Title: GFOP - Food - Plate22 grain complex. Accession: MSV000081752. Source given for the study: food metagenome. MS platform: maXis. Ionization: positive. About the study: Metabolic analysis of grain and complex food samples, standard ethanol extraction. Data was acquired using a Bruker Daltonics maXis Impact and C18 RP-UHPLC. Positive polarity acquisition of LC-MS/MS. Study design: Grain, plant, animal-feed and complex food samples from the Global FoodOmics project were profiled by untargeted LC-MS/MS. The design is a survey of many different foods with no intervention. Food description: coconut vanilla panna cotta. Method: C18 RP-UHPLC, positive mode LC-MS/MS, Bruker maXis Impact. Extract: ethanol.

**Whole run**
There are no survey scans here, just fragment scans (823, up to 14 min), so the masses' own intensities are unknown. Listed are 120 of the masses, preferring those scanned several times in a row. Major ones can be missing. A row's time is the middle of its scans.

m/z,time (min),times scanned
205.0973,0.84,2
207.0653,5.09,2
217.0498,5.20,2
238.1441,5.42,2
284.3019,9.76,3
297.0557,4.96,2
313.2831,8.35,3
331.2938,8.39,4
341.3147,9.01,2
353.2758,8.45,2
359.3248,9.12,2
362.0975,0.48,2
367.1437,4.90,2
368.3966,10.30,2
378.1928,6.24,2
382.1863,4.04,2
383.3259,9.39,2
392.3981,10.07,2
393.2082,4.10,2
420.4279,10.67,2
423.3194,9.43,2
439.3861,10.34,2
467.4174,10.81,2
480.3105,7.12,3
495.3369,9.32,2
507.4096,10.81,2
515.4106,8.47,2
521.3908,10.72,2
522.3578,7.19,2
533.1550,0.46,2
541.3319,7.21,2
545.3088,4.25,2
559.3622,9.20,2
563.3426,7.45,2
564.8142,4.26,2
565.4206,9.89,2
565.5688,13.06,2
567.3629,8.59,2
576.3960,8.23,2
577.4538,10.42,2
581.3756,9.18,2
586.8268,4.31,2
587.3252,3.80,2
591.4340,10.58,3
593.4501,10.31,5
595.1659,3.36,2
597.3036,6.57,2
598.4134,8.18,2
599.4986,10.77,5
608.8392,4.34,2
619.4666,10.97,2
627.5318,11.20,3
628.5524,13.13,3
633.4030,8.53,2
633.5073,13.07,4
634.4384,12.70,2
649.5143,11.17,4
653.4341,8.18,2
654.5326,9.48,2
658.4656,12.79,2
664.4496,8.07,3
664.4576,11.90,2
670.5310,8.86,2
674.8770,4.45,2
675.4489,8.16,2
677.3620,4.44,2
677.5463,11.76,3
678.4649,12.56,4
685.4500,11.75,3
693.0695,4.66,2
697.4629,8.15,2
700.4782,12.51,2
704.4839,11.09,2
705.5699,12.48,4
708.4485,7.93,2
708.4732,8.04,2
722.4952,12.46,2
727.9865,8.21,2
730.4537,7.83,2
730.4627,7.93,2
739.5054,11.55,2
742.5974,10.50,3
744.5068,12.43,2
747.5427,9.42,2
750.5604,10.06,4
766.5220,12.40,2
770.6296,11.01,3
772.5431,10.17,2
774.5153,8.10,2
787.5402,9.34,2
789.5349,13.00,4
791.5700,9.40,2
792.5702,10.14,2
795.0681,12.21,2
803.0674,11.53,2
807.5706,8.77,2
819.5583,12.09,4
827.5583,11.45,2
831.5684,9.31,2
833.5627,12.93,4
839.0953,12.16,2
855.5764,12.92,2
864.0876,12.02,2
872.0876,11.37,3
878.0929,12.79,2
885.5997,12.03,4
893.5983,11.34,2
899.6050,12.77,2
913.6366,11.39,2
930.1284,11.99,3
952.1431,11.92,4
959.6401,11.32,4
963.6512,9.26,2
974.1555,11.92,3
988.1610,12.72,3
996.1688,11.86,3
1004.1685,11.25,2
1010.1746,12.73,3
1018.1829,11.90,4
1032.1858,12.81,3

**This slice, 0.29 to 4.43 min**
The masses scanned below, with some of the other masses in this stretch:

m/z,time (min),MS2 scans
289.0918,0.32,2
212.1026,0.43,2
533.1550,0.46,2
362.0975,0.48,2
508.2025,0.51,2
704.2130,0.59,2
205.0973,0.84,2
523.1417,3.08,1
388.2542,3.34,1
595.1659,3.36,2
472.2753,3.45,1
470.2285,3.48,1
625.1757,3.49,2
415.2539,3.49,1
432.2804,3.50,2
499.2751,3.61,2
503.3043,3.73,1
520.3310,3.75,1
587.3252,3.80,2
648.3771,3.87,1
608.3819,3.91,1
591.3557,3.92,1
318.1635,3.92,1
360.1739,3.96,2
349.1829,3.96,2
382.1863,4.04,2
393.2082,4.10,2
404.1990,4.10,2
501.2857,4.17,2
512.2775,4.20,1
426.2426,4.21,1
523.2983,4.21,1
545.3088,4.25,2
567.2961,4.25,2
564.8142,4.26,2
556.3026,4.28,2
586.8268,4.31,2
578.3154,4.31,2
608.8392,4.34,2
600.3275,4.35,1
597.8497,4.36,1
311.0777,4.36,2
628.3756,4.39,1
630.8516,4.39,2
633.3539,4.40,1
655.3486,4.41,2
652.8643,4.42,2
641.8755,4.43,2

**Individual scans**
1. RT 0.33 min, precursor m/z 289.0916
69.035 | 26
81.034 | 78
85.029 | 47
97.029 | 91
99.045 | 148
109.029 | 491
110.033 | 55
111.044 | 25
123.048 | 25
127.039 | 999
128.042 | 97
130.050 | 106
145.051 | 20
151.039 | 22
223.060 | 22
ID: Ion formula C12H17O8+; adduct and structure open. Estimated probability 1.00.
Peak formulas, by exact mass: 81.034 C5H5O+; 85.029 C4H5O2+; 97.029 C5H5O2+; 99.045 C5H7O2+; 109.029 C6H5O2+; 127.039 C6H7O3+

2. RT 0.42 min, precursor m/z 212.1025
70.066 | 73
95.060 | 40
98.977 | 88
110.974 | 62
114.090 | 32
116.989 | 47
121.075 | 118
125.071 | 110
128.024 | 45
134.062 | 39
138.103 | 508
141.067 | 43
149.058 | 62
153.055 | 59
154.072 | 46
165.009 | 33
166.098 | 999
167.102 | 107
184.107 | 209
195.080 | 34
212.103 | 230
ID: Likely formula C9H13N3O3 ([M+H]+, ion C9H14N3O3+). Estimated probability 0.92.
Peak formulas, by exact mass: 95.060 C5H7N2+; 125.071 C6H9N2O+ (loss of C3H5NO2); 138.103 C7H12N3+ (loss of C2H2O3); 141.067 C6H9N2O2+ (loss of C3H5NO); 153.055 C8H9O3+ (loss of CH5N3); 166.098 C8H12N3O+ (loss of CH2O2); 212.103 precursor

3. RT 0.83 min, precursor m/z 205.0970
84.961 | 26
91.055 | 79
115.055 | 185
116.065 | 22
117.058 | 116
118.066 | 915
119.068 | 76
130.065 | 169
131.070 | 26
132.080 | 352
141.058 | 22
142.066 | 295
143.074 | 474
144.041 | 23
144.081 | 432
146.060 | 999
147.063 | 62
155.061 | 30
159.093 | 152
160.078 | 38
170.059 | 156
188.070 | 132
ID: Level 2: Tryptophan | C11H12N2O2 | [M+H]+ | NC(Cc1c[nH]c2ccccc12)C(=O)O No standard was run, so an isomer is possible.
Peak formulas, by exact mass: 91.055 C7H7+; 115.055 C9H7+ (loss of C2H6N2O2); 117.058 C8H7N+•; 118.066 C8H8N+ (piece *c1c[nH]c2ccccc12); 130.065 C9H8N+ indolylmethyl (quinolinium); 132.080 C9H10N+ (piece *Cc1c[nH]c2ccccc12); 142.066 C10H8N+ (loss of CH5NO2); 143.074 C10H9N+•; 144.081 C10H10N+ (loss of CH3NO2); 146.060 C9H8NO+ (loss of C2H5NO); 159.093 C10H11N2+ tryptophan immonium; 188.070 C11H10NO2+ (loss of NH3)

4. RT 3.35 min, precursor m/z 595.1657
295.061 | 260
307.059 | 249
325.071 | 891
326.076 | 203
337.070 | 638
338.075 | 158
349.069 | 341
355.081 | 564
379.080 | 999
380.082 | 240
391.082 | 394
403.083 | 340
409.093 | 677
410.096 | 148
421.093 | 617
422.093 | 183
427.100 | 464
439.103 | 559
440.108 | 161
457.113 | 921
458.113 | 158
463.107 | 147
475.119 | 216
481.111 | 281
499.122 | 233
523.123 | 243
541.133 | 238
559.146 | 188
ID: Putatively Vicenin 2 (C27H30O15, [M+H]+): O=c1cc(-c2ccc(O)cc2)oc2c(C3OC(CO)C(O)C(O)C3O)c(O)c(C3OC(CO)C(O)C(O)C3O)c(O)c12 Could also be 5,7-dihydroxy-3-(4-hydroxyphenyl)-6,8-bis[3,4,5-trihydroxy-6-(hydroxymethyl)oxan-2-yl]chromen-4-one (O=c1c(-c2ccc(O)cc2)coc2c(C3OC(CO)C(O)C(O)C3O)c(O)c(C3OC(CO)C(O)C(O)C3O)c(O)c12).
Peak formulas, by exact mass: 295.061 C17H11O5+; 307.059 C18H11O5+; 325.071 C18H13O6+; 337.070 C19H13O6+; 355.081 C19H15O7+; 427.100 C22H19O9+; 457.113 C23H21O10+; 463.107 C18H23O14+; 481.111 C25H21O10+; 499.122 C25H23O11+; 523.123 C27H23O11+; 541.133 C27H25O12+ (loss of 3 H2O); 559.146 C27H27O13+ (loss of 2 H2O)

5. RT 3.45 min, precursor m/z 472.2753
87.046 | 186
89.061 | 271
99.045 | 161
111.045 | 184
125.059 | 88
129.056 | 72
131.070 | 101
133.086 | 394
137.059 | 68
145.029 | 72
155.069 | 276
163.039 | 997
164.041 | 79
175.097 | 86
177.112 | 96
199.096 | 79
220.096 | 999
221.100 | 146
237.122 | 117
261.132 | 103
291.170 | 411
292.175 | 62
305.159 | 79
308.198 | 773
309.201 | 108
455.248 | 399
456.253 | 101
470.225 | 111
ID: Losses from the precursor: NH3 to 455.248. Small ions: 99.045 C5H7O2+, 89.061 C4H9O2+. Possible markers: 89.061 (polyethylene glycol unit).

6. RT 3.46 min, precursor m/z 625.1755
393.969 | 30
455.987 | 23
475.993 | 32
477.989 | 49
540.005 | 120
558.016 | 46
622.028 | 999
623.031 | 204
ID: Ion formula C28H33O16+; adduct and structure open. Some main peaks are unassigned, so the spectrum may be mixed.

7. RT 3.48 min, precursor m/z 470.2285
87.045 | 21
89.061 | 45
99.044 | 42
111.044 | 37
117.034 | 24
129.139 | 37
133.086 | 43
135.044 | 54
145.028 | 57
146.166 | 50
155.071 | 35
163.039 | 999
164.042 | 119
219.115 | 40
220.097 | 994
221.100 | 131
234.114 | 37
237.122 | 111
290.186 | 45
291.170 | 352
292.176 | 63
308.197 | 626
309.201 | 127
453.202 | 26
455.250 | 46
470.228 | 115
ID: [M+H]+ of C25H31N3O6; a weak lead is NCCCN(CCCCNC(=O)C=Cc1ccc(O)c(O)c1)C(=O)C=Cc1ccc(O)c(O)c1 or something close to it. Estimated probability 0.52.
Peak formulas, by exact mass: 99.044 C5H7O2+; 135.044 C8H7O2+; 145.028 C9H5O2+; 146.166 C7H20N3+; 163.039 C9H7O3+; 219.115 C12H15N2O2+; 220.097 C12H14NO3+; 290.186 C16H24N3O2+; 291.170 C16H23N2O3+; 292.176 C13H26NO6+; 308.197 C16H26N3O3+; 470.228 precursor

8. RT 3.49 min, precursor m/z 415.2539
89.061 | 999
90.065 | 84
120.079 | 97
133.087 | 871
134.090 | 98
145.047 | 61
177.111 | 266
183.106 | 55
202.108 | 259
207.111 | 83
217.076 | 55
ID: [M+H]+ of C18H38O10, probably Nonaethylene glycol, OCCOCCOCCOCCOCCOCCOCCOCCOCCO. Estimated probability 0.89.
Peak formulas, by exact mass: 89.061 C4H9O2+ (piece *CCOCCO); 133.087 C6H13O3+ (piece *CCOCCOCCO); 177.111 C8H17O4+ (piece *CCOCCOCCOCCO)
Chance of each structure for C18H38O10 [M+H]+: Nonaethylene glycol, OCCOCCOCCOCCOCCOCCOCCOCCOCCO: 0.89; other: 0.11

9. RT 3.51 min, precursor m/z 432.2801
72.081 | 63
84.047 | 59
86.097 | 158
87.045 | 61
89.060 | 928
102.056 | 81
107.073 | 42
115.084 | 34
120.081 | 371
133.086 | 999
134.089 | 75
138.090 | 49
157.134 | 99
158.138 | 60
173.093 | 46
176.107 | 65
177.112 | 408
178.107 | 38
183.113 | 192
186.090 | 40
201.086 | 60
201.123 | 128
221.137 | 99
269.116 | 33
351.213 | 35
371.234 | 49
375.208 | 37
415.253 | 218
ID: Comes out with scan 8, and together they fit one molecule, C18H38O10, as [M+H]+ there and [M+NH4]+ here. So this ion is probably C18H42NO10+.
Peak formulas, by exact mass: 87.045 C4H7O2+; 89.060 C4H9O2+; 133.086 C6H13O3+; 176.107 C11H14NO+; 177.112 C8H17O4+; 415.253 C18H39O10+ (loss of NH3)

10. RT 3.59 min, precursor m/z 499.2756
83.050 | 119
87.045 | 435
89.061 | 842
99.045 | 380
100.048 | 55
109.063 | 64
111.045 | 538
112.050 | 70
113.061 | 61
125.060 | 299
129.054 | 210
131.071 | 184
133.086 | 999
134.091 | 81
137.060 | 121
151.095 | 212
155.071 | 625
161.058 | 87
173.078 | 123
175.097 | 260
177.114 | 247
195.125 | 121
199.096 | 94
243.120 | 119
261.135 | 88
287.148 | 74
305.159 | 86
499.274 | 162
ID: Likely formula C22H42O12 ([M+H]+, ion C22H43O12+). Estimated probability 0.90.
Peak formulas, by exact mass: 83.050 C5H7O+; 87.045 C4H7O2+; 89.061 C4H9O2+; 99.045 C5H7O2+; 111.045 C6H7O2+; 113.061 C6H9O2+; 125.060 C7H9O2+; 129.054 C6H9O3+; 131.071 C6H11O3+; 133.086 C6H13O3+; 137.060 C8H9O2+; 155.071 C8H11O3+; 175.097 C8H15O4+; 177.114 C8H17O4+; 195.125 C8H19O5+; 261.135 C12H21O6+; 305.159 C14H25O7+; 499.274 precursor
Chance of each structure for C22H42O12 [M+H]+: OCCOCCOCCOCCOC1COC2C(OCCOCCOCCOCCO)COC12: 0.43; O=C(CCCCC(=O)OCCOCCOCCOCCO)OCCOCCOCCOCCO: 0.11; other: 0.46

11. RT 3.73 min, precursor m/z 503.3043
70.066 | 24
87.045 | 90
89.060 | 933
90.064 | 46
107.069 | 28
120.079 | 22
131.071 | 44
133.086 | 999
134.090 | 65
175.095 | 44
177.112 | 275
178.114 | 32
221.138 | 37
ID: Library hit: undecaethylene glycol; C22H46O12; [M+H]+; OCCOCCOCCOCCOCCOCCOCCOCCOCCOCCOCCO.
Peak formulas, by exact mass: 87.045 C4H7O2+; 89.060 C4H9O2+ (piece *CCOCCO); 131.071 C6H11O3+; 133.086 C6H13O3+ (piece *CCOCCOCCO); 177.112 C8H17O4+ (piece *CCOCCOCCOCCO); 221.138 C10H21O5+ (piece *CCOCCOCCOCCOCCO)

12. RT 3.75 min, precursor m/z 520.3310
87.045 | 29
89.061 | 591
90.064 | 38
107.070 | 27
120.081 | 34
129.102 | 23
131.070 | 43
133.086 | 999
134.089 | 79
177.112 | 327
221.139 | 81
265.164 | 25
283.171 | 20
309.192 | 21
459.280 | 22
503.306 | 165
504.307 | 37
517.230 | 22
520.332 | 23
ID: Appears at about the same time as scan 11, and together they fit one molecule, C22H46O12, as [M+H]+ there and [M+NH4]+ here. [M+NH4]+ of undecaethylene glycol (C22H46O12); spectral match. OCCOCCOCCOCCOCCOCCOCCOCCOCCOCCOCCO.
Peak formulas, by exact mass: 87.045 C4H7O2+; 89.061 C4H9O2+ (piece *CCOCCO); 131.070 C6H11O3+; 133.086 C6H13O3+ (piece *CCOCCOCCO); 177.112 C8H17O4+ (piece *CCOCCOCCOCCO); 221.139 C10H21O5+ (piece *CCOCCOCCOCCOCCO); 503.306 C22H47O12+ (loss of NH3); 520.332 precursor

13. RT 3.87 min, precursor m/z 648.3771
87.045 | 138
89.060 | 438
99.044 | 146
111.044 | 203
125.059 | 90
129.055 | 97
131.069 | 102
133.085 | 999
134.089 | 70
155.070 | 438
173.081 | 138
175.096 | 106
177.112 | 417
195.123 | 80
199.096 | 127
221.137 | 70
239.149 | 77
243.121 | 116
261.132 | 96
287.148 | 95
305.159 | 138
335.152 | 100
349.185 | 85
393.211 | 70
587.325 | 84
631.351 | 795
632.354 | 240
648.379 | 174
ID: Likely formula C28H54O15 ([M+NH4]+, ion C28H58NO15+). Estimated probability 0.94.
Peak formulas, by exact mass: 87.045 C4H7O2+; 89.060 C4H9O2+; 99.044 C5H7O2+; 111.044 C6H7O2+; 125.059 C7H9O2+; 129.055 C6H9O3+; 133.085 C6H13O3+; 155.070 C8H11O3+; 173.081 C8H13O4+; 177.112 C8H17O4+; 195.123 C8H19O5+; 199.096 C10H15O4+; 221.137 C10H21O5+; 239.149 C10H23O6+; 305.159 C14H25O7+; 335.152 C21H21NO3+•; 349.185 C16H29O8+; 587.325 C26H51O14+ (loss of C2H7NO); 631.351 C28H55O15+ (loss of NH3); 648.379 precursor
Chance of each structure for C28H54O15 [M+NH4]+: OCCOCCOCCOCCOCCOCCOC1COC2C(OCCOCCOCCOCCOCCO)COC12 (in silico): 0.08; O=C(O)CCCCC(=O)OCCOCCOCCOCCOCCOCCOCCOCCOCCOCCOCCO: 0.05; other: 0.87

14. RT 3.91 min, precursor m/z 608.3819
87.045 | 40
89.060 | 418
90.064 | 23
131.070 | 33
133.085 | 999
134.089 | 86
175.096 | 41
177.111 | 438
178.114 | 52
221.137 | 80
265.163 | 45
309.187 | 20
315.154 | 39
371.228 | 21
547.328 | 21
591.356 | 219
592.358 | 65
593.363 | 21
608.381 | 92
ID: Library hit: HO-PEG13-OH; C26H54O14; [M+NH4]+; OCCOCCOCCOCCOCCOCCOCCOCCOCCOCCOCCOCCOCCO. Isomers are not excluded.
Peak formulas, by exact mass: 89.060 C4H9O2+ (piece *CCOCCO); 133.085 C6H13O3+ (piece *CCOCCOCCO); 221.137 C10H21O5+ (piece *CCOCCOCCOCCOCCO); 309.187 C21H25O2+; 608.381 precursor

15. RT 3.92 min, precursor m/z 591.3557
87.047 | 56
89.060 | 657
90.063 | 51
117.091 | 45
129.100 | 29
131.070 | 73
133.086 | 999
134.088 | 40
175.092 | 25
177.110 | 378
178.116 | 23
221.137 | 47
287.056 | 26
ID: Appears at about the same time as scan 14, and together they fit one molecule, C26H54O14, as [M+NH4]+ there and [M+H]+ here. [M+H]+, C26H54O14, OCCOCCOCCOCCOCCOCCOCCOCCOCCOCCOCCOCCOCCO, HO-PEG13-OH [level 2].
Peak formulas, by exact mass: 89.060 C4H9O2+ (piece *CCOCCO); 117.091 C6H13O2+; 131.070 C6H11O3+; 133.086 C6H13O3+ (piece *CCOCCOCCO)

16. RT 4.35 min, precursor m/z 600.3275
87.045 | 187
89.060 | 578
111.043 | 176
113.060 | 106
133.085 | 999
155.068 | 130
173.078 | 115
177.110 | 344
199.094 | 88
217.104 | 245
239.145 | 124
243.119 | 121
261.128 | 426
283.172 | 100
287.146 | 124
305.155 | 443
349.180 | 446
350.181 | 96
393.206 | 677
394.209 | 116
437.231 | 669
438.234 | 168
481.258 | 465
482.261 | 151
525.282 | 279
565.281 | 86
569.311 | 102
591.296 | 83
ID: Small ions: 89.060 C4H9O2+, 87.045 C4H7O2+. Possible markers: 89.060 (polyethylene glycol unit).

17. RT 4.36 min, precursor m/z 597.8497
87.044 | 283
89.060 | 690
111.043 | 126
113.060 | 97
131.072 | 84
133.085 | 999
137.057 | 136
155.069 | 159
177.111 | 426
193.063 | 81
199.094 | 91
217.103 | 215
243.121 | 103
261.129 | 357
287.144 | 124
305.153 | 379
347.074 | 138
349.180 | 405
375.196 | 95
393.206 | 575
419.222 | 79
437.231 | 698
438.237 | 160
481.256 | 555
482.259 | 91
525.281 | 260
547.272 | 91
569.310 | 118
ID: Small ions: 131.072 C6H11O3+, 89.060 C4H9O2+, 87.044 C4H7O2+. Possible markers: 89.060 (polyethylene glycol unit).

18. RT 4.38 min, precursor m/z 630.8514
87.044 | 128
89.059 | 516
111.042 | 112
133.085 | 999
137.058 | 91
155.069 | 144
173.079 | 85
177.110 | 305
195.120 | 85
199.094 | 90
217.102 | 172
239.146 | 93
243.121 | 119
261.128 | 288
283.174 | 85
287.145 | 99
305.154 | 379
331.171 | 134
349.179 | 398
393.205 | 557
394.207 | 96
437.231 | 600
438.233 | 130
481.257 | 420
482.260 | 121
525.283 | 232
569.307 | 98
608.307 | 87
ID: Small ions: 89.059 C4H9O2+, 87.044 C4H7O2+. Possible markers: 89.059 (polyethylene glycol unit).

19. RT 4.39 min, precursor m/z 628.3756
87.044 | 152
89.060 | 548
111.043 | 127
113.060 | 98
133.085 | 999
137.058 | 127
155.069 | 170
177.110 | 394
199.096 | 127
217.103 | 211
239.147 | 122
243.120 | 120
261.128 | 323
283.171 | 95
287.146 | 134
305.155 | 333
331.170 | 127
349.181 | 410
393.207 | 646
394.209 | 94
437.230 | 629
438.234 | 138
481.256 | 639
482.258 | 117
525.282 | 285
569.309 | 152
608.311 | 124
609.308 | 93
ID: Small ions: 89.060 C4H9O2+, 87.044 C4H7O2+. Possible markers: 89.060 (polyethylene glycol unit).

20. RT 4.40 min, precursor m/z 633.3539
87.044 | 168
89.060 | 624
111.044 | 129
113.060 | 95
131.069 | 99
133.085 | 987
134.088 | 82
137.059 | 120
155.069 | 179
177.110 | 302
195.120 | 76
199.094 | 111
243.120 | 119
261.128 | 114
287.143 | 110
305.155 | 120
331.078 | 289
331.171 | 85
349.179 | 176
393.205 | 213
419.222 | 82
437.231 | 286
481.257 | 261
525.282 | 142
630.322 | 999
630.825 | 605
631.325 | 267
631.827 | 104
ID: Small ions: 89.060 C4H9O2+, 87.044 C4H7O2+. Possible markers: 89.060 (polyethylene glycol unit).

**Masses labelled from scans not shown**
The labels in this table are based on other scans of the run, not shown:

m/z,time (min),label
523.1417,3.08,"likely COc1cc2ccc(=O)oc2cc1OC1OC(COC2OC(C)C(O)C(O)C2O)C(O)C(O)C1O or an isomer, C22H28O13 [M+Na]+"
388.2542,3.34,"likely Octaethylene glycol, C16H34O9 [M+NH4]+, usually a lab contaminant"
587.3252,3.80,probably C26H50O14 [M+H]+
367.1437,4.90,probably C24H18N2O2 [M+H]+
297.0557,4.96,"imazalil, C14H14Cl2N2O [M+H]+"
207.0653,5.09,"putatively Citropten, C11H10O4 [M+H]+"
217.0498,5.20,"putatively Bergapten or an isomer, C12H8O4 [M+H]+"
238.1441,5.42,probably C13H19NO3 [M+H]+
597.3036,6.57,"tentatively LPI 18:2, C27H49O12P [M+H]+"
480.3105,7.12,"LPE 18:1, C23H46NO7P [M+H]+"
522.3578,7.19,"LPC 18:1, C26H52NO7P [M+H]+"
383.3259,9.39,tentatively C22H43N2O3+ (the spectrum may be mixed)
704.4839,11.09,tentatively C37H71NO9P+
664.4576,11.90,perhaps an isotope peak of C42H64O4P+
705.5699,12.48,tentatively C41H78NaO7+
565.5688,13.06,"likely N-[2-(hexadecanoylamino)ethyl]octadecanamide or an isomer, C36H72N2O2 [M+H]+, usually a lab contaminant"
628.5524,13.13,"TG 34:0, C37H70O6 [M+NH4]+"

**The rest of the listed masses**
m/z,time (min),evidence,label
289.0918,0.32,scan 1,C12H17O8+
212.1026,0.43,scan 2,probably C9H13N3O3 [M+H]+
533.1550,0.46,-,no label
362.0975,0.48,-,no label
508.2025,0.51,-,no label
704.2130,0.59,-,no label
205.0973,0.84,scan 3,"putatively Tryptophan, C11H12N2O2 [M+H]+"
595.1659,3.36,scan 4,"putatively Vicenin 2 or an isomer, C27H30O15 [M+H]+"
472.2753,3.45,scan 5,no label
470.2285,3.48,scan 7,"tentatively NCCCN(CCCCNC(=O)C=Cc1ccc(O)c(O)c1)C(=O)C=Cc1ccc(O)c(O)c1 or an isomer, C25H31N3O6 [M+H]+"
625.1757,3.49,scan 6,probably C28H33O16+ (the spectrum may be mixed)
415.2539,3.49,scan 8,"likely Nonaethylene glycol, C18H38O10 [M+H]+, usually a lab contaminant"
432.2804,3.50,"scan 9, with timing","probably [M+NH4]+ of the molecule that gives 415.2539 (likely Nonaethylene glycol), usually a lab contaminant"
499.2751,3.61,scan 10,probably C22H42O12 [M+H]+
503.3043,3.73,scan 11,"putatively undecaethylene glycol, C22H46O12 [M+H]+, usually a lab contaminant"
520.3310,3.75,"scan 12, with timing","probably [M+NH4]+ of the molecule that gives 503.3043 (putatively undecaethylene glycol), usually a lab contaminant"
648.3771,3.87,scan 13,probably C28H54O15 [M+NH4]+
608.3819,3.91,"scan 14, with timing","probably [M+NH4]+ of the molecule that gives 591.3557 (putatively HO-PEG13-OH), usually a lab contaminant"
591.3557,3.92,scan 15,"putatively HO-PEG13-OH, C26H54O14 [M+H]+, usually a lab contaminant"
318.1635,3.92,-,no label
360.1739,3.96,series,"probably an ethoxylated polymer, one of a series 44.026 Da apart in neutral mass"
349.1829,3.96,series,"probably an ethoxylated polymer, one of a series 44.026 Da apart in neutral mass"
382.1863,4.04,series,"probably an ethoxylated polymer, one of a series 44.026 Da apart in neutral mass"
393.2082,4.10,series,"probably an ethoxylated polymer, one of a series 44.026 Da apart in neutral mass"
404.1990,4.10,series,"probably an ethoxylated polymer, one of a series 44.026 Da apart in neutral mass"
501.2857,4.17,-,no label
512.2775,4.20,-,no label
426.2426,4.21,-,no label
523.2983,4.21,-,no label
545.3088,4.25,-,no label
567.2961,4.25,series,"probably an ethoxylated polymer, one of a series 44.026 Da apart in neutral mass"
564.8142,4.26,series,"probably an ethoxylated polymer, one of a series 44.026 Da apart in neutral mass"
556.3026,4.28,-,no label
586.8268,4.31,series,"probably an ethoxylated polymer, one of a series 44.026 Da apart in neutral mass"
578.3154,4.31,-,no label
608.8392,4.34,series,"probably an ethoxylated polymer, one of a series 44.026 Da apart in neutral mass"
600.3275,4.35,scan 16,no label
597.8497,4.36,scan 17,no label
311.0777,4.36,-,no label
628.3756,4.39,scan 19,no label
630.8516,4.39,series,"probably an ethoxylated polymer, one of a series 44.026 Da apart in neutral mass"
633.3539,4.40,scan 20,no label
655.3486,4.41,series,"probably an ethoxylated polymer, one of a series 44.026 Da apart in neutral mass"
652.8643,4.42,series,"probably an ethoxylated polymer, one of a series 44.026 Da apart in neutral mass"
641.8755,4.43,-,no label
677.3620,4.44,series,"probably an ethoxylated polymer, one of a series 44.026 Da apart in neutral mass"
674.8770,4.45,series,"probably an ethoxylated polymer, one of a series 44.026 Da apart in neutral mass"
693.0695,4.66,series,"probably an ethoxylated polymer, one of a series 44.026 Da apart in neutral mass"
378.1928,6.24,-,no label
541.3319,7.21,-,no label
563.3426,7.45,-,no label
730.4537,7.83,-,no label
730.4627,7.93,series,"probably an ethoxylated polymer, one of a series 44.026 Da apart in neutral mass"
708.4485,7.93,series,"probably an ethoxylated polymer, one of a series 44.026 Da apart in neutral mass"
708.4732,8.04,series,"probably an ethoxylated polymer, one of a series 44.026 Da apart in neutral mass"
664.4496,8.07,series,"probably an ethoxylated polymer, one of a series 44.026 Da apart in neutral mass"
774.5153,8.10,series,"probably an ethoxylated polymer, one of a series 44.026 Da apart in neutral mass"
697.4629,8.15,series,"probably an ethoxylated polymer, one of a series 44.026 Da apart in neutral mass"
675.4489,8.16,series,"probably an ethoxylated polymer, one of a series 44.026 Da apart in neutral mass"
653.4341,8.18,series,"probably an ethoxylated polymer, one of a series 44.026 Da apart in neutral mass"
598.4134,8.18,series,"probably an ethoxylated polymer, one of a series 44.026 Da apart in neutral mass"
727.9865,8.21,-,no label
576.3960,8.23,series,"probably an ethoxylated polymer, one of a series 44.026 Da apart in neutral mass"
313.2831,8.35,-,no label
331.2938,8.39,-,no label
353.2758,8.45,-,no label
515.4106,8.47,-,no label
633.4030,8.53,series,"probably an ethoxylated polymer, one of a series 44.026 Da apart in neutral mass"
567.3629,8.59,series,"probably an ethoxylated polymer, one of a series 44.026 Da apart in neutral mass"
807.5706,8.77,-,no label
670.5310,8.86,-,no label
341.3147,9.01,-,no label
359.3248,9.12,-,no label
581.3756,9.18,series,"probably an ethoxylated polymer, one of a series 44.026 Da apart in neutral mass"
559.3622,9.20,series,"probably an ethoxylated polymer, one of a series 44.026 Da apart in neutral mass"
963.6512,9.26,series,"probably an ethoxylated polymer, one of a series 44.026 Da apart in neutral mass"
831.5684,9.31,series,"probably an ethoxylated polymer, one of a series 44.026 Da apart in neutral mass"
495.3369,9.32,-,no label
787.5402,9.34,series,"probably an ethoxylated polymer, one of a series 44.026 Da apart in neutral mass"
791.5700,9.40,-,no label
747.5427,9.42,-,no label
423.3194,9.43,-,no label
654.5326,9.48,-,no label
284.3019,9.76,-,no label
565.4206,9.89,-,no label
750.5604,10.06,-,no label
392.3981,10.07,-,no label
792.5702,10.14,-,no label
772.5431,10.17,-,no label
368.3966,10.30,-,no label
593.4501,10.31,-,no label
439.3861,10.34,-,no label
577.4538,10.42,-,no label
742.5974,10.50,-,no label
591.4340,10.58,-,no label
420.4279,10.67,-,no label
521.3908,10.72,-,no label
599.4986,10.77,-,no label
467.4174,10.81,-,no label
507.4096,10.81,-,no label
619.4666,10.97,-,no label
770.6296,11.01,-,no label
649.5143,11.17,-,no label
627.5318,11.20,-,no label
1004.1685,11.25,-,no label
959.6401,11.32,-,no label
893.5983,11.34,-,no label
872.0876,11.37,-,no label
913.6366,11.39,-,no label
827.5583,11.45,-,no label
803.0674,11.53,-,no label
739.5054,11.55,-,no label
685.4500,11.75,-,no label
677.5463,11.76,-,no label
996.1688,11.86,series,"probably an ethoxylated polymer, one of a series 44.026 Da apart in neutral mass"
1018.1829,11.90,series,"probably an ethoxylated polymer, one of a series 44.026 Da apart in neutral mass"
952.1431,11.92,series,"probably an ethoxylated polymer, one of a series 44.026 Da apart in neutral mass"
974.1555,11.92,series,"probably an ethoxylated polymer, one of a series 44.026 Da apart in neutral mass"
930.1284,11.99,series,"probably an ethoxylated polymer, one of a series 44.026 Da apart in neutral mass"
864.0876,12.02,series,"probably an ethoxylated polymer, one of a series 44.026 Da apart in neutral mass"
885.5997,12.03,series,"probably an ethoxylated polymer, one of a series 44.026 Da apart in neutral mass"
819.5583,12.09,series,"probably an ethoxylated polymer, one of a series 44.026 Da apart in neutral mass"
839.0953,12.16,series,"probably an ethoxylated polymer, one of a series 44.026 Da apart in neutral mass"
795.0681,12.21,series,"probably an ethoxylated polymer, one of a series 44.026 Da apart in neutral mass"
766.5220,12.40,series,"probably an ethoxylated polymer, one of a series 44.026 Da apart in neutral mass"
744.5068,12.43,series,"probably an ethoxylated polymer, one of a series 44.026 Da apart in neutral mass"
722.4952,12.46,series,"probably an ethoxylated polymer, one of a series 44.026 Da apart in neutral mass"
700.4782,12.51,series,"probably an ethoxylated polymer, one of a series 44.026 Da apart in neutral mass"
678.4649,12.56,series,"probably an ethoxylated polymer, one of a series 44.026 Da apart in neutral mass"
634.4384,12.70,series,"probably an ethoxylated polymer, one of a series 44.026 Da apart in neutral mass"
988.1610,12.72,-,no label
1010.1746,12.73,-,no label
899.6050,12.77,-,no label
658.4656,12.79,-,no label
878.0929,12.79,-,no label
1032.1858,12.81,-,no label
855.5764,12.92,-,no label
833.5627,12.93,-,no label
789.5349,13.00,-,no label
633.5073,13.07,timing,probably [M+Na]+ of the molecule that gives 628.5524 (TG 34:0)

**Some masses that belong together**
- At 3.49 min, 2 masses probably come from one molecule, likely Nonaethylene glycol (C18H38O10), usually a lab contaminant: 415.2539 [M+H]+ and 432.2804 [M+NH4]+.
- At 3.73 min, 2 masses probably come from one molecule, putatively undecaethylene glycol (C22H46O12), usually a lab contaminant: 503.3043 [M+H]+ and 520.3310 [M+NH4]+.
- At 3.92 min, 2 masses probably come from one molecule, putatively HO-PEG13-OH (C26H54O14), usually a lab contaminant: 591.3557 [M+H]+ and 608.3819 [M+NH4]+.
- At 13.13 min, 2 masses probably come from one molecule, TG 34:0 (C37H70O6): 628.5524 [M+NH4]+ and 633.5073 [M+Na]+.